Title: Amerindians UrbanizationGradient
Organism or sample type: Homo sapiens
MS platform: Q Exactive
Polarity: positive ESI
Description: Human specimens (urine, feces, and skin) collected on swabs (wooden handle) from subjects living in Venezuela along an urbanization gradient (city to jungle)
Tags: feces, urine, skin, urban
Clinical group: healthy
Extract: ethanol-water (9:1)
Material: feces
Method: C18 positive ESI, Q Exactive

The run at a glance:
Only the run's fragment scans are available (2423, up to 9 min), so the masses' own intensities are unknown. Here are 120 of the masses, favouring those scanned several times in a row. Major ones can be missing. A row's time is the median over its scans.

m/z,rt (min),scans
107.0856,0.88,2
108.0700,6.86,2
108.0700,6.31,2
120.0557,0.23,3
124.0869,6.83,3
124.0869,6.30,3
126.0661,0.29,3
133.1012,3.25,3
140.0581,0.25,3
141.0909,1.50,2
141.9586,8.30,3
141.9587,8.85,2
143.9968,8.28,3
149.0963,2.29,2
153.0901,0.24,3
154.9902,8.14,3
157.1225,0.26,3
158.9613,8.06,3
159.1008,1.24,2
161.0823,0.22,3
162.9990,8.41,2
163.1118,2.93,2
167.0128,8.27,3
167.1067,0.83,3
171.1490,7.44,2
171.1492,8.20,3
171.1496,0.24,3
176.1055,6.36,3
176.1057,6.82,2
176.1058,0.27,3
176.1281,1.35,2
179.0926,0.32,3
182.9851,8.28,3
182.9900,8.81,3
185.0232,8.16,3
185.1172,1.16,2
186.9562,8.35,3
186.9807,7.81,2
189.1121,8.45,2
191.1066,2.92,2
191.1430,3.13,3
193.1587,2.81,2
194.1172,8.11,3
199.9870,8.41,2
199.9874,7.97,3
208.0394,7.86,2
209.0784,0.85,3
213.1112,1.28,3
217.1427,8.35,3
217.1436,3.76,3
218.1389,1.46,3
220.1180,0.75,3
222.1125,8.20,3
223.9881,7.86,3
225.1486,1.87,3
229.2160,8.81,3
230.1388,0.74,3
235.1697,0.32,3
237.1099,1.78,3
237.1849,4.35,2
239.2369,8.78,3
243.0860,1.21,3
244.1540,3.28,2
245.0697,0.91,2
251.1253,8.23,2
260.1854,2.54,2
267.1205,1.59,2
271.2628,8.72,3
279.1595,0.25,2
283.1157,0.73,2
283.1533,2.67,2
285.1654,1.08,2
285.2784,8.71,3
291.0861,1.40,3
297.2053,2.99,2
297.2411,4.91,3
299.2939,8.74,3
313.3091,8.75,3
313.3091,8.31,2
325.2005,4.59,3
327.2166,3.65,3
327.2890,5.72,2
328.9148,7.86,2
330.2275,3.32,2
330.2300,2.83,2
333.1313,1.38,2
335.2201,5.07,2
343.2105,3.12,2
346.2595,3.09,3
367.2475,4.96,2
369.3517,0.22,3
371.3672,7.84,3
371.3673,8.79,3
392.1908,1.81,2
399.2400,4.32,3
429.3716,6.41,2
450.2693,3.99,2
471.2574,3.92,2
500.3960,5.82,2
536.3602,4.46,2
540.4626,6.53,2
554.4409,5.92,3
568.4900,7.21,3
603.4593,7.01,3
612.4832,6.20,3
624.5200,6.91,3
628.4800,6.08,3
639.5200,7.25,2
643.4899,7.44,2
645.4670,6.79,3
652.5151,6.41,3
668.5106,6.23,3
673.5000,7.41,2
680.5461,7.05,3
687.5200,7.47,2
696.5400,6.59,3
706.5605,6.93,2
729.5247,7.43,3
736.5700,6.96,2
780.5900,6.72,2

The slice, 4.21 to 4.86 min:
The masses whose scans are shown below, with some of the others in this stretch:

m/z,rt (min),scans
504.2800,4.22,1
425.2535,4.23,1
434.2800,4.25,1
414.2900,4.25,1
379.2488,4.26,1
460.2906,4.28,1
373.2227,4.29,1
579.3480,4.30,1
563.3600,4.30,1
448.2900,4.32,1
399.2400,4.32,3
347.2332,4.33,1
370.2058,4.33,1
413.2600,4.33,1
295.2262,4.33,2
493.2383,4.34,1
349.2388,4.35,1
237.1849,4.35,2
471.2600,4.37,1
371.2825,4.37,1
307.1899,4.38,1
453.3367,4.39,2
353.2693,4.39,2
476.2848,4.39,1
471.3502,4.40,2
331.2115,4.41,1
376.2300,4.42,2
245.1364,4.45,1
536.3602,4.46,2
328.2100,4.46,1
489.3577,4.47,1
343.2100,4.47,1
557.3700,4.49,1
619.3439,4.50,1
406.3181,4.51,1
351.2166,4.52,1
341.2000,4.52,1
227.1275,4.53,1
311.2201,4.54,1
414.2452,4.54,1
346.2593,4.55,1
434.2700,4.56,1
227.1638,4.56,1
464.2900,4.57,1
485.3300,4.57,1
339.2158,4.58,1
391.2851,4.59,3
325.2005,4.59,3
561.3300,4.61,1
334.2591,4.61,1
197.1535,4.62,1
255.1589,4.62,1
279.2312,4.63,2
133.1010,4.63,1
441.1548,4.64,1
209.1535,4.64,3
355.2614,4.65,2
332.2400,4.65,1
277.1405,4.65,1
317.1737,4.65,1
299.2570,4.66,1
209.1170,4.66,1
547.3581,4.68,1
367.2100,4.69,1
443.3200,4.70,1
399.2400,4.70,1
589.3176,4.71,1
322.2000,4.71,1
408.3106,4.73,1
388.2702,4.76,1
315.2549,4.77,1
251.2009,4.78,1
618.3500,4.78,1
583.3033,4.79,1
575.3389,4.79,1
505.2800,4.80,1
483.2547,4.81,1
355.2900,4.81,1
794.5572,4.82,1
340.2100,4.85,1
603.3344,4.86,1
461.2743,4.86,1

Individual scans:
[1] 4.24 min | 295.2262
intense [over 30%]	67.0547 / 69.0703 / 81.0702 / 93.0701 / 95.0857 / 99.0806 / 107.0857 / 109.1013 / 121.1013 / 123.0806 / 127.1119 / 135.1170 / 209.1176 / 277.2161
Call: The ion is C18H31O3+.
Assigned peaks:
  277.2161: C18H29O2+ (loss of H2O)
  209.1176: C12H17O3+ (loss of C6H14)
  127.1119: C8H15O+ (loss of C10H16O2)
  109.1013: C8H13+ (loss of C10H18O3)
  107.0857: C8H11+ (loss of C10H20O3)
  99.0806: C6H11O+ (loss of C12H20O2)
  95.0857: C7H11+
  93.0701: C7H9+
  81.0702: C6H9+
  69.0703: C5H9+
  67.0547: C5H7+

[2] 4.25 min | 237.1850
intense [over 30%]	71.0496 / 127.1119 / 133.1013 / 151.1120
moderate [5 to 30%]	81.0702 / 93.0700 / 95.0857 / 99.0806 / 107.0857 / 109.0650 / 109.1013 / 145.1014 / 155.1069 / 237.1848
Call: The ion is C15H25O2+.
Assigned peaks:
  237.1848: C15H25O2+ precursor
  155.1069: C9H15O2+ (loss of C6H10)
  151.1120: C10H15O+ (loss of C5H10O)
  127.1119: C8H15O+ (loss of C7H10O)
  109.1013: C8H13+ (loss of C7H12O2)
  109.0650: C7H9O+ (loss of C8H16O)
  107.0857: C8H11+ (loss of C7H14O2)
  99.0806: C6H11O+ (loss of C9H14O)
  95.0857: C7H11+ (loss of C8H14O2)
  93.0700: C7H9+ (loss of C8H16O2)
  81.0702: C6H9+ (loss of C9H16O2)
  71.0496: C4H7O+ (loss of C11H18O)

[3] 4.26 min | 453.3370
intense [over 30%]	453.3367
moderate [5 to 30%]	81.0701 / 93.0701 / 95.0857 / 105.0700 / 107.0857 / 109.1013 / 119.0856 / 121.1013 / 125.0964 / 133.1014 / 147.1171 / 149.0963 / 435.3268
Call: The ion is C30H45O3+.
Assigned peaks:
  453.3367: C30H45O3+ precursor
  435.3268: C30H43O2+ (loss of H2O)
  149.0963: C10H13O+
  147.1171: C11H15+
  119.0856: C9H11+
  109.1013: C8H13+
  107.0857: C8H11+
  105.0700: C8H9+
  95.0857: C7H11+
  93.0701: C7H9+
  81.0701: C6H9+

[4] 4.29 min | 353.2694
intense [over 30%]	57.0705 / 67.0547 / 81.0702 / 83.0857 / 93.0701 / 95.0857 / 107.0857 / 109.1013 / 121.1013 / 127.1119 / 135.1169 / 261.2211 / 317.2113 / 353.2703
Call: Likely formula C21H36O4 ([M+H]+, ion C21H37O4+).
Assigned peaks:
  353.2703: C21H37O4+ precursor
  261.2211: C18H29O+ (loss of C3H8O3)
  127.1119: C8H15O+
  109.1013: C8H13+
  107.0857: C8H11+
  95.0857: C7H11+
  93.0701: C7H9+
  83.0857: C6H11+
  81.0702: C6H9+
  67.0547: C5H7+
  57.0705: C4H9+

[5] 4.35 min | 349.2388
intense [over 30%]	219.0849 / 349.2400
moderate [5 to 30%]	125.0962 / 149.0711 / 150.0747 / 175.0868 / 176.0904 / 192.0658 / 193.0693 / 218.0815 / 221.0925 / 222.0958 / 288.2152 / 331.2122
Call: No formula scored well. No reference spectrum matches.

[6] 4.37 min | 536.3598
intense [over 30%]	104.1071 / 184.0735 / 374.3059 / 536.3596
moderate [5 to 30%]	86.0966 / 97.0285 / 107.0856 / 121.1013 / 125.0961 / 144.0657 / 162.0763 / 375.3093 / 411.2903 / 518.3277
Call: Neutral losses: C6H10O5 to 374.3059. Tentative formulas, best first: C30H50NO7+ 0.66. Assuming C30H50NO7+: assigned ions: 411.2903 C27H39O3+, 374.3059 C24H40NO2+, 162.0763 C6H12NO4+, 107.0856 C8H11+, 97.0285 C5H5O2+. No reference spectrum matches.

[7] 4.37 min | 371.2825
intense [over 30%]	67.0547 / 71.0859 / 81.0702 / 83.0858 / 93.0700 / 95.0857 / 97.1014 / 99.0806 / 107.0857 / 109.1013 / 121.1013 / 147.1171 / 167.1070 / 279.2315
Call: Small ions: 147.1171 C11H15+, 109.1013 C8H13+, 107.0857 C8H11+, 99.0806 C6H11O+, 97.1014 C7H13+, 95.0857 C7H11+, 93.0700 C7H9+, 83.0858 C6H11+, 81.0702 C6H9+, 71.0859 C5H11+, 67.0547 C5H7+. Tentative formulas, best first: C22H35N4O+ 0.34. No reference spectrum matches.

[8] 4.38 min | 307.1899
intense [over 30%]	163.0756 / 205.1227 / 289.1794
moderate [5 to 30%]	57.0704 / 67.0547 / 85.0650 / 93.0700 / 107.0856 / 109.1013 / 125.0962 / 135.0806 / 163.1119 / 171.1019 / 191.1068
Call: The ion is C18H27O4+.
Assigned peaks:
  289.1794: C18H25O3+ (loss of H2O)
  205.1227: C13H17O2+ (loss of C5H10O2)
  191.1068: C12H15O2+ (loss of C6H12O2)
  171.1019: C9H15O3+ (loss of C9H12O)
  163.1119: C11H15O+ (loss of C7H12O3)
  163.0756: C10H11O2+ (loss of C8H16O2)
  135.0806: C9H11O+ (loss of C9H16O3)
  109.1013: C8H13+ (loss of C10H14O4)
  107.0856: C8H11+
  93.0700: C7H9+
  85.0650: C5H9O+
  67.0547: C5H7+
  57.0704: C4H9+

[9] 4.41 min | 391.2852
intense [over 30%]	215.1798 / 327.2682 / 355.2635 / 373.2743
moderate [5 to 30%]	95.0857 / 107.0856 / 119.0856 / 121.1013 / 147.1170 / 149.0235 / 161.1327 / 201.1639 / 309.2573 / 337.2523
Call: Putatively 12-Ketolithocholic acid (C24H38O4, [M+H]+): CC(CCC(=O)O)C1CCC2C3CCC4CC(O)CCC4(C)C3CC(=O)C12C.
Assigned peaks:
  373.2743: C24H37O3+ (loss of H2O)
  355.2635: C24H35O2+ (loss of 2 H2O)
  337.2523: C24H33O+ (loss of 3 H2O)
  327.2682: C23H35O+ (loss of CH2O2 + H2O)
  309.2573: C23H33+
  215.1798: C16H23+ (loss of C8H16O4)
  201.1639: C15H21+ (loss of C9H18O4)
  161.1327: C12H17+
  147.1170: C11H15+
  119.0856: C9H11+
  107.0856: C8H11+
  95.0857: C7H11+

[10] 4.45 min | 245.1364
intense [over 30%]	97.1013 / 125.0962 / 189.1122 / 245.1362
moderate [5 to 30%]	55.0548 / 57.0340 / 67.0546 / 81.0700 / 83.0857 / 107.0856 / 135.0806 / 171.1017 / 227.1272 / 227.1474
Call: Neutral losses: H2O to 227.1272. Small ions: 107.0856 C8H11+, 83.0857 C6H11+, 81.0700 C6H9+, 67.0546 C5H7+, 55.0548 C4H7+. Tentative formulas, best first: C10H22NaO5+ 0.27. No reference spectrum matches.

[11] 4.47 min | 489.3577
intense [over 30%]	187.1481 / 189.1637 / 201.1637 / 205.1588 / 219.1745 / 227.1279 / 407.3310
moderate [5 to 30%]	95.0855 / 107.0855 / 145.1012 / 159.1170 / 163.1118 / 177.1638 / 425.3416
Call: [M+H]+ of C30H48O5: euscaphic acid, CC1CCC2(C(=O)O)CCC3(C)C(=CCC4C5(C)CC(O)C(O)C(C)(C)C5CCC43C)C2C1(C)O, or an isomer much like it. Likely class: Prenol lipids.
Candidates for C30H48O5 [M+H]+, with the chance of each:
  0.48 euscaphic acid, CC1CCC2(C(=O)O)CCC3(C)C(=CCC4C5(C)CC(O)C(O)C(C)(C)C5CCC43C)C2C1(C)O
  0.07 arjunic acid, CC1(C)CCC2(C(=O)O)CCC3(C)C(=CCC4C5(C)CC(O)C(O)C(C)(C)C5CCC43C)C2C1O
  0.04 CC(C(=O)O)C1(O)CCC2C3=CCC4C5(C)CC(O)C(O)C(C)(C)C5CCC4(C)C3(C)CCC21C
  0.04 CC1(C)CCC2(C(=O)O)CCC3(C)C(=CCC4C5(C)CC(O)C(O)C(C)(C)C5CCC43C)C2(O)C1
  0.37 not listed
Assigned peaks:
  425.3416: C29H45O2+ (loss of CH2O2 + H2O)
  407.3310: C29H43O+
  227.1279: C12H19O4+
  219.1745: C15H23O+
  205.1588: C14H21O+
  201.1637: C15H21+
  189.1637: C14H21+
  187.1481: C14H19+
  177.1638: C13H21+
  163.1118: C11H15O+
  159.1170: C12H15+
  145.1012: C11H13+
  107.0855: C8H11+
  95.0855: C7H11+

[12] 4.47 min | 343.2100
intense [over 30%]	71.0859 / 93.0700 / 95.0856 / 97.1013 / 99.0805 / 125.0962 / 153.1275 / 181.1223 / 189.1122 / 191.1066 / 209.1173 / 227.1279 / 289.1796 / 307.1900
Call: Tentative composition C18H31O6+. Another ion of the same compound would help confirm this.
Assigned peaks:
  307.1900: C18H27O4+ (loss of 2 H2O)
  289.1796: C18H25O3+ (loss of 3 H2O)
  227.1279: C12H19O4+ (loss of C6H12O2)
  209.1173: C12H17O3+ (loss of C6H14O3)
  189.1122: C9H17O4+ (loss of C9H14O2)
  181.1223: C11H17O2+ (loss of C7H14O4)
  153.1275: C10H17O+ (loss of C8H14O5)
  99.0805: C6H11O+
  97.1013: C7H13+
  95.0856: C7H11+
  93.0700: C7H9+
  71.0859: C5H11+

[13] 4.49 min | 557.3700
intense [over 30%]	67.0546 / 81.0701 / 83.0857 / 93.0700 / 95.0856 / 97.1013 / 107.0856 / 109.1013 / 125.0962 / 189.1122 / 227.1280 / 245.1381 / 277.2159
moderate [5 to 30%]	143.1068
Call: Small ions: 143.1068 C8H15O2+, 109.1013 C8H13+, 107.0856 C8H11+, 97.1013 C7H13+, 95.0856 C7H11+, 93.0700 C7H9+, 83.0857 C6H11+, 81.0701 C6H9+, 67.0546 C5H7+. Tentative formulas, best first: C30H53O9+ 0.41. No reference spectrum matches.

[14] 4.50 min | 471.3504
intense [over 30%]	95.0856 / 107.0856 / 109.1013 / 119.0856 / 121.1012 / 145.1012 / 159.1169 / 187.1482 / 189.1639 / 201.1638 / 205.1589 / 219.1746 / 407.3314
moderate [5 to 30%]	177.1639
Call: The ion is C30H47O4+.
Assigned peaks:
  407.3314: C29H43O+ (loss of CH2O2 + H2O)
  219.1746: C15H23O+
  205.1589: C14H21O+
  201.1638: C15H21+
  189.1639: C14H21+
  187.1482: C14H19+
  177.1639: C13H21+
  159.1169: C12H15+
  145.1012: C11H13+
  119.0856: C9H11+
  109.1013: C8H13+
  107.0856: C8H11+
  95.0856: C7H11+

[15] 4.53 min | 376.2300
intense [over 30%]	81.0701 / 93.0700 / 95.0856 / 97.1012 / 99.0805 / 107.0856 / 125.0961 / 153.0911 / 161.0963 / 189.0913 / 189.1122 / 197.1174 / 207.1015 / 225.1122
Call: Likely formula C18H30O7 ([M+NH4]+, ion C18H34NO7+).
Assigned peaks:
  197.1174: C11H17O3+ (loss of C7H17NO4)
  189.1122: C9H17O4+ (loss of C9H17NO3)
  189.0913: C12H13O2+
  161.0963: C11H13O+
  153.0911: C9H13O2+
  107.0856: C8H11+
  99.0805: C6H11O+
  97.1012: C7H13+
  95.0856: C7H11+
  93.0700: C7H9+
  81.0701: C6H9+

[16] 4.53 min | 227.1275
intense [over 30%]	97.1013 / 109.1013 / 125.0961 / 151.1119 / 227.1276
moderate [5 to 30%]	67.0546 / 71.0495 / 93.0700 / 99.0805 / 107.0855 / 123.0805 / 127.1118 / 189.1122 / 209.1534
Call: The ion is C12H19O4+.
Assigned peaks:
  227.1276: C12H19O4+ precursor
  189.1122: C9H17O4+ (loss of C3H2)
  151.1119: C10H15O+ (loss of C2H4O3)
  127.1118: C8H15O+ (loss of C4H4O3)
  109.1013: C8H13+ (loss of C4H6O4)
  107.0855: C8H11+ (loss of C4H8O4)
  99.0805: C6H11O+ (loss of C6H8O3)
  97.1013: C7H13+ (loss of C5H6O4)
  93.0700: C7H9+ (loss of C5H10O4)
  71.0495: C4H7O+ (loss of C8H12O3)
  67.0546: C5H7+ (loss of C7H12O4)

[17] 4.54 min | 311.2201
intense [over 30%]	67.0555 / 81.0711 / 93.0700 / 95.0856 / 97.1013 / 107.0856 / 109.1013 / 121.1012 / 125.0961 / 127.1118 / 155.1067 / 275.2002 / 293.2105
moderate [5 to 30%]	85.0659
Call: The ion is C18H31O4+.
Assigned peaks:
  293.2105: C18H29O3+ (loss of H2O)
  275.2002: C18H27O2+ (loss of 2 H2O)
  155.1067: C9H15O2+ (loss of C9H16O2)
  127.1118: C8H15O+ (loss of C10H16O3)
  109.1013: C8H13+
  107.0856: C8H11+
  97.1013: C7H13+
  95.0856: C7H11+
  93.0700: C7H9+

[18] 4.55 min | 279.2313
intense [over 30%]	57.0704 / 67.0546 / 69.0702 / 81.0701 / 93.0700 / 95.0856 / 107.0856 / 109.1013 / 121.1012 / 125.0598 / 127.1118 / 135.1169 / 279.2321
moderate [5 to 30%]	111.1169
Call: The ion is C18H31O2+.
Assigned peaks:
  279.2321: C18H31O2+ precursor
  127.1118: C8H15O+ (loss of C10H16O)
  125.0598: C7H9O2+ (loss of C11H22)
  111.1169: C8H15+ (loss of C10H16O2)
  109.1013: C8H13+ (loss of C10H18O2)
  107.0856: C8H11+ (loss of C10H20O2)
  95.0856: C7H11+ (loss of C11H20O2)
  93.0700: C7H9+ (loss of C11H22O2)
  81.0701: C6H9+ (loss of C12H22O2)
  69.0702: C5H9+
  67.0546: C5H7+
  57.0704: C4H9+

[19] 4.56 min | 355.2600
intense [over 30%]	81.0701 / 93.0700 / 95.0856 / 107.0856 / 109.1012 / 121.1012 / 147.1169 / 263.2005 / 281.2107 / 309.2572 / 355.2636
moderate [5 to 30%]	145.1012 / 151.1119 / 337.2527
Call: Small ions: 147.1169 C11H15+, 145.1012 C11H13+, 109.1012 C8H13+, 107.0856 C8H11+, 95.0856 C7H11+, 93.0700 C7H9+, 81.0701 C6H9+. No formula scored well. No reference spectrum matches.

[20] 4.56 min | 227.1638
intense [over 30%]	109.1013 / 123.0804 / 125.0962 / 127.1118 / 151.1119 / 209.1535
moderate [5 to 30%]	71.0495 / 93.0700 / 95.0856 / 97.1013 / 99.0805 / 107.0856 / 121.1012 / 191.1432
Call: Likely formula C13H22O3 ([M+H]+, ion C13H23O3+).
Assigned peaks:
  209.1535: C13H21O2+ (loss of H2O)
  191.1432: C13H19O+ (loss of 2 H2O)
  151.1119: C10H15O+ (loss of C3H8O2)
  127.1118: C8H15O+ (loss of C5H8O2)
  109.1013: C8H13+ (loss of C5H10O3)
  107.0856: C8H11+ (loss of C5H12O3)
  99.0805: C6H11O+ (loss of C7H12O2)
  97.1013: C7H13+ (loss of C6H10O3)
  95.0856: C7H11+ (loss of C6H12O3)
  93.0700: C7H9+ (loss of C6H14O3)
  71.0495: C4H7O+ (loss of C9H16O2)

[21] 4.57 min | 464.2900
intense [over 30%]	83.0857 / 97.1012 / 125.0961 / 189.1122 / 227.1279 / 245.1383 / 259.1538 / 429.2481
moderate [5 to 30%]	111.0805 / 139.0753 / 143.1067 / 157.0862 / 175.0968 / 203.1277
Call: Small ions: 157.0862 C8H13O3+, 97.1012 C7H13+, 83.0857 C6H11+. No formula scored well. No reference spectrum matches.

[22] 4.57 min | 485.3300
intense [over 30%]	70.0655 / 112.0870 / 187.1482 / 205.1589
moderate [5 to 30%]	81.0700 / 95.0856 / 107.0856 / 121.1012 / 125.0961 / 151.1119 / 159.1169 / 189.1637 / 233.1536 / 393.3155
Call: Small ions: 159.1169 C12H15+, 112.0870 C5H10N3+, 107.0856 C8H11+, 95.0856 C7H11+, 81.0700 C6H9+, 70.0655 C4H8N+. Commonly read as 70.0655 (proline immonium), though other structures fit. No formula scored well. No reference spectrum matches.

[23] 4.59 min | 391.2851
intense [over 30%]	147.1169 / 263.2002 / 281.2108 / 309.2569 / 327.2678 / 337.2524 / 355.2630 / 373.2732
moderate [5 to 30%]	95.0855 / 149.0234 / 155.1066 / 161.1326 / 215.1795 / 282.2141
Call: Likely formula C24H38O4 ([M+H]+, ion C24H39O4+). Likely class: Steroids and steroid derivatives.
Assigned peaks:
  373.2732: C24H37O3+ (loss of H2O)
  355.2630: C24H35O2+ (loss of 2 H2O)
  337.2524: C24H33O+ (loss of 3 H2O)
  327.2678: C23H35O+ (loss of CH2O2 + H2O)
  309.2569: C23H33+
  281.2108: C17H29O3+ (loss of C7H10O)
  263.2002: C17H27O2+ (loss of C7H12O2)
  215.1795: C16H23+ (loss of C8H16O4)
  161.1326: C12H17+
  155.1066: C9H15O2+
  149.0234: C8H5O3+
  147.1169: C11H15+
  95.0855: C7H11+

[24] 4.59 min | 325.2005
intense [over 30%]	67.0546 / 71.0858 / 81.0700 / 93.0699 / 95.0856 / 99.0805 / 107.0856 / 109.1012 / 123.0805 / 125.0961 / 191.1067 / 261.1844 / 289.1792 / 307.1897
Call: The ion is C18H29O5+.
Assigned peaks:
  307.1897: C18H27O4+ (loss of H2O)
  289.1792: C18H25O3+ (loss of 2 H2O)
  261.1844: C17H25O2+ (loss of CH2O2 + H2O)
  191.1067: C12H15O2+ (loss of C6H14O3)
  109.1012: C8H13+
  107.0856: C8H11+
  99.0805: C6H11O+
  95.0856: C7H11+
  93.0699: C7H9+
  81.0700: C6H9+
  71.0858: C5H11+
  67.0546: C5H7+

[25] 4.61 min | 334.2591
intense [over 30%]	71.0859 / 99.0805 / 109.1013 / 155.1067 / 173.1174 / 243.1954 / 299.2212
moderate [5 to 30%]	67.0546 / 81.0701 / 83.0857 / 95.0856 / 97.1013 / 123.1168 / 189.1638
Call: Likely formula C17H32O5 ([M+NH4]+, ion C17H36NO5+).
Assigned peaks:
  299.2212: C17H31O4+ (loss of H2O + NH3)
  243.1954: C14H27O3+ (loss of C3H9NO2)
  189.1638: C14H21+
  173.1174: C9H17O3+ (loss of C8H19NO2)
  155.1067: C9H15O2+
  123.1168: C9H15+
  109.1013: C8H13+
  99.0805: C6H11O+
  97.1013: C7H13+
  95.0856: C7H11+
  83.0857: C6H11+
  81.0701: C6H9+
  71.0859: C5H11+
  67.0546: C5H7+

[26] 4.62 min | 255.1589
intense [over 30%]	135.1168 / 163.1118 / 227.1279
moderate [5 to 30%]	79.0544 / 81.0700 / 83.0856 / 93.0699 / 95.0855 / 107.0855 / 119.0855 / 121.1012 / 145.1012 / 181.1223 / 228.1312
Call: Likely formula C14H22O4 ([M+H]+, ion C14H23O4+).
Assigned peaks:
  227.1279: C12H19O4+ (loss of C2H4)
  181.1223: C11H17O2+ (loss of C3H6O2)
  163.1118: C11H15O+ (loss of C3H8O3)
  145.1012: C11H13+
  119.0855: C9H11+ (loss of C5H12O4)
  107.0855: C8H11+ (loss of C6H12O4)
  95.0855: C7H11+ (loss of C7H12O4)
  93.0699: C7H9+ (loss of C7H14O4)
  83.0856: C6H11+ (loss of C8H12O4)
  81.0700: C6H9+ (loss of C8H14O4)
  79.0544: C6H7+ (loss of C8H16O4)

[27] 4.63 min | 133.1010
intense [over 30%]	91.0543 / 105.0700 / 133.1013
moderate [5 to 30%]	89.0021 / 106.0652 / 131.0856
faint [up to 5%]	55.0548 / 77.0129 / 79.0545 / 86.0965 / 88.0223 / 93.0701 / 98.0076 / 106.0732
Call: The ion is C10H13+.
Assigned peaks:
  105.0700: C8H9+ (loss of C2H4)
  91.0543: C7H7+ (loss of C3H6)
  79.0545: C6H7+ (loss of C4H6)
  55.0548: C4H7+ (loss of C6H6)

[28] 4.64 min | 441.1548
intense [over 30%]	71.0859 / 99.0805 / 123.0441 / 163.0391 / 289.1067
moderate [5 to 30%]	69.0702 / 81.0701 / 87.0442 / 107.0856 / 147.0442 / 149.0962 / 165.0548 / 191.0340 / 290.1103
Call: Tentative formulas, best first: C24H25O8+ 0.85. Assuming C24H25O8+: peaks explained: 289.1067 C16H17O5+, 191.0340 C10H7O4+, 165.0548 C9H9O3+, 163.0391 C9H7O3+, 149.0962 C10H13O+, 147.0442 C9H7O2+, 123.0441 C7H7O2+, 107.0856 C8H11+, 99.0805 C6H11O+, 87.0442 C4H7O2+, 81.0701 C6H9+, 71.0859 C5H11+, 69.0702 C5H9+. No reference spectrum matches.

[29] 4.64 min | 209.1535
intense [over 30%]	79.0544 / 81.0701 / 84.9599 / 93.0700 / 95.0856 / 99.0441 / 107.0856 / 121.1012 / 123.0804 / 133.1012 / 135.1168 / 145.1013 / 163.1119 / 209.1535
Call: The ion is C13H21O2+.
Assigned peaks:
  209.1535: C13H21O2+ precursor
  163.1119: C11H15O+ (loss of C2H6O)
  145.1013: C11H13+
  107.0856: C8H11+ (loss of C5H10O2)
  99.0441: C5H7O2+ (loss of C8H14)
  95.0856: C7H11+ (loss of C6H10O2)
  93.0700: C7H9+ (loss of C6H12O2)
  81.0701: C6H9+ (loss of C7H12O2)
  79.0544: C6H7+ (loss of C7H14O2)

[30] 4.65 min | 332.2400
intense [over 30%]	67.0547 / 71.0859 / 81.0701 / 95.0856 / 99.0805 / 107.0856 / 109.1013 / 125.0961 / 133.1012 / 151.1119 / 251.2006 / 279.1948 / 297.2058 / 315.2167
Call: Small ions: 109.1013 C8H13+, 107.0856 C8H11+, 95.0856 C7H11+, 81.0701 C6H9+, 71.0859 C5H11+, 67.0547 C5H7+. No formula scored well. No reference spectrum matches.

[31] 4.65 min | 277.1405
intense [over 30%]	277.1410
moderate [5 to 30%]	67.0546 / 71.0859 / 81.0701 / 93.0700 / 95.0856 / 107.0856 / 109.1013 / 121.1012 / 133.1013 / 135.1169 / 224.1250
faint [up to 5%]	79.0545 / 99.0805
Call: Appears at about the same time as scan 26, and together they fit one molecule, C14H22O4, as [M+H]+ there and [M+Na]+ here. So this ion is probably C14H22NaO4+.
Assigned peaks:
  277.1410: C14H22NaO4+ precursor
  109.1013: C8H13+ (loss of C6H9NaO4)
  107.0856: C8H11+ (loss of C6H11NaO4)
  99.0805: C6H11O+ (loss of C8H11NaO3)
  95.0856: C7H11+ (loss of C7H11NaO4)
  93.0700: C7H9+ (loss of C7H13NaO4)
  81.0701: C6H9+ (loss of C8H13NaO4)
  79.0545: C6H7+ (loss of C8H15NaO4)
  71.0859: C5H11+
  67.0546: C5H7+

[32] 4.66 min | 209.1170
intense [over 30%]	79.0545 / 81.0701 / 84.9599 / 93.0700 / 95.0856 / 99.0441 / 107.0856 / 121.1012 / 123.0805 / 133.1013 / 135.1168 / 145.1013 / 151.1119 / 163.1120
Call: The ion is C12H17O3+.
Assigned peaks:
  163.1120: C11H15O+ (loss of CH2O2)
  151.1119: C10H15O+ (loss of C2H2O2)
  145.1013: C11H13+ (loss of CH2O2 + H2O)
  107.0856: C8H11+ (loss of C4H6O3)
  99.0441: C5H7O2+ (loss of C7H10O)
  95.0856: C7H11+ (loss of C5H6O3)
  93.0700: C7H9+ (loss of C5H8O3)
  81.0701: C6H9+ (loss of C6H8O3)
  79.0545: C6H7+ (loss of C6H10O3)

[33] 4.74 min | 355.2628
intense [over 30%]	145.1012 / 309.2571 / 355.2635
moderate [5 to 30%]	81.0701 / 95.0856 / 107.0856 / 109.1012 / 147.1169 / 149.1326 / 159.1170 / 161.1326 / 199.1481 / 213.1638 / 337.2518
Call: The ion is C24H35O2+. Likely class: Steroids and steroid derivatives. Possibly formed in the source.
Assigned peaks:
  355.2635: C24H35O2+ precursor
  337.2518: C24H33O+ (loss of H2O)
  309.2571: C23H33+ (loss of CH2O2)
  213.1638: C16H21+ (loss of C8H14O2)
  199.1481: C15H19+ (loss of C9H16O2)
  161.1326: C12H17+ (loss of C12H18O2)
  159.1170: C12H15+ (loss of C12H20O2)
  149.1326: C11H17+
  147.1169: C11H15+
  145.1012: C11H13+
  109.1012: C8H13+
  107.0856: C8H11+
  95.0856: C7H11+
  81.0701: C6H9+

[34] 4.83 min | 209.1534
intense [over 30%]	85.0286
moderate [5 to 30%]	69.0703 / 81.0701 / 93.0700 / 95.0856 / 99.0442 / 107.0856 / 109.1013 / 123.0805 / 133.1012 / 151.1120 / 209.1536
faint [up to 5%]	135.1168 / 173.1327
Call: The ion is C13H21O2+.
Assigned peaks:
  209.1536: C13H21O2+ precursor
  173.1327: C13H17+ (loss of 2 H2O)
  151.1120: C10H15O+ (loss of C3H6O)
  109.1013: C8H13+ (loss of C5H8O2)
  107.0856: C8H11+ (loss of C5H10O2)
  99.0442: C5H7O2+ (loss of C8H14)
  95.0856: C7H11+ (loss of C6H10O2)
  93.0700: C7H9+ (loss of C6H12O2)
  85.0286: C4H5O2+ (loss of C9H16)
  81.0701: C6H9+ (loss of C7H12O2)
  69.0703: C5H9+ (loss of C8H12O2)

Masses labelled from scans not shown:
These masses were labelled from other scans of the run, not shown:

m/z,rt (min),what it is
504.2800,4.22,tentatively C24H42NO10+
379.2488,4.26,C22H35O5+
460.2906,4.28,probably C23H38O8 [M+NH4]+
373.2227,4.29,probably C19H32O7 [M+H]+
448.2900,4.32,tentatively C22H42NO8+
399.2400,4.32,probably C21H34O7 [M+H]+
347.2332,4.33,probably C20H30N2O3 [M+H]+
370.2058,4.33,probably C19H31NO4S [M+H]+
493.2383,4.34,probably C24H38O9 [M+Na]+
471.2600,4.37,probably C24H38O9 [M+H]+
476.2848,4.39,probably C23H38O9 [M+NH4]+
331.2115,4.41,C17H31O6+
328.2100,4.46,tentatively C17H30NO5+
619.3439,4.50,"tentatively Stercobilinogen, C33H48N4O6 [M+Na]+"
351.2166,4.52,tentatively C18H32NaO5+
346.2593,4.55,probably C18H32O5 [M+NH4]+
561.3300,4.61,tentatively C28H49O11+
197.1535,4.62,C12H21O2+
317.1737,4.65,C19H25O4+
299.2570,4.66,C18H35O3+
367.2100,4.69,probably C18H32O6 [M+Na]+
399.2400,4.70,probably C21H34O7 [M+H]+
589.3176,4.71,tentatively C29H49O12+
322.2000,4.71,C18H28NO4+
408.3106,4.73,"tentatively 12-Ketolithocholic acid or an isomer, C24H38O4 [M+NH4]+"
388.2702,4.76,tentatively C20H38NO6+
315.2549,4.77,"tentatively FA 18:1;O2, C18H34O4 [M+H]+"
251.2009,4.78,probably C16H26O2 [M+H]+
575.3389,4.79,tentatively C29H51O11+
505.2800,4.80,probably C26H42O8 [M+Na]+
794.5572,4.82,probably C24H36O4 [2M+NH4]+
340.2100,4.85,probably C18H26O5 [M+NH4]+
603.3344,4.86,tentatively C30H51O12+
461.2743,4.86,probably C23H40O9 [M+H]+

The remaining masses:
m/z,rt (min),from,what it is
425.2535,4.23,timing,probably [M+H-H2O]+ of the molecule that gives 460.2906 (C23H38O8)
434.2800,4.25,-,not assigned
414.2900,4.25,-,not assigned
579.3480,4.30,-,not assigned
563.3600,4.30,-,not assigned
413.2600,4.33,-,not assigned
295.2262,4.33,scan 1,C18H31O3+
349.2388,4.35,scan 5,not assigned
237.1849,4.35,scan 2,C15H25O2+
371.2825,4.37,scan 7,not assigned
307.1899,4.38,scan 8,C18H27O4+
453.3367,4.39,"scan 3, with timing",probably [M+H-2H2O]+ of the molecule that gives 489.3577 (euscaphic acid or an isomer)
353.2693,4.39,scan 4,probably C21H36O4 [M+H]+
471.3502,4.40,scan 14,C30H47O4+
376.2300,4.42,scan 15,probably C18H30O7 [M+NH4]+
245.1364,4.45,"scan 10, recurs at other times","not assigned (perhaps background, or a peak's tail)"
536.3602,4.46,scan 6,not assigned
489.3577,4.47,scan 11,"euscaphic acid or an isomer, C30H48O5 [M+H]+"
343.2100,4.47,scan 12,tentatively C18H31O6+
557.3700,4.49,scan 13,not assigned
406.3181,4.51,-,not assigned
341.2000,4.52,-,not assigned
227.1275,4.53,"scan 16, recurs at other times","C12H19O4+ (perhaps background, or a peak's tail)"
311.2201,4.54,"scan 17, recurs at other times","C18H31O4+ (perhaps background, or a peak's tail)"
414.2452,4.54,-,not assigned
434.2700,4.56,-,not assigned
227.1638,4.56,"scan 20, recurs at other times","probably C13H22O3 [M+H]+ (perhaps background, or a peak's tail)"
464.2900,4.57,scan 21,not assigned
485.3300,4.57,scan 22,not assigned
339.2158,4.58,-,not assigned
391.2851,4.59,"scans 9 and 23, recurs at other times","putatively 12-Ketolithocholic acid, C24H38O4 [M+H]+ (perhaps background, or a peak's tail)"
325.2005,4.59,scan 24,C18H29O5+
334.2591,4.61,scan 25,probably C17H32O5 [M+NH4]+
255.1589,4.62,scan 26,probably C14H22O4 [M+H]+
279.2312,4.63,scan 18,C18H31O2+
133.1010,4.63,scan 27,C10H13+
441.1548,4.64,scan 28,not assigned
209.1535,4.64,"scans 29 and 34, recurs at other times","C13H21O2+ (perhaps background, or a peak's tail)"
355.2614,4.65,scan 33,C24H35O2+
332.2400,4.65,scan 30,not assigned
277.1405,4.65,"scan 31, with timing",probably [M+Na]+ of the molecule that gives 255.1589 (C14H22O4)
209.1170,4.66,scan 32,C12H17O3+
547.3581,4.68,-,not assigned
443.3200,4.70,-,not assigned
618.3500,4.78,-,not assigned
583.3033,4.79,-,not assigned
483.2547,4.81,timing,probably [M+Na]+ of the molecule that gives 461.2743 (C23H40O9)
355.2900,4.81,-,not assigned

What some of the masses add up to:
- At 4.28 min, 2 masses probably come from one molecule, C23H38O8: 460.2906 [M+NH4]+ and 425.2535 [M+H-H2O]+.
- At 4.47 min, 2 masses probably come from one molecule, euscaphic acid or an isomer (C30H48O5): 489.3577 [M+H]+ and 453.3367 [M+H-2H2O]+.
- At 4.62 min, 2 masses probably come from one molecule, C14H22O4: 255.1589 [M+H]+ and 277.1405 [M+Na]+.
- At 4.86 min, 2 masses probably come from one molecule, C23H40O9: 461.2743 [M+H]+ and 483.2547 [M+Na]+.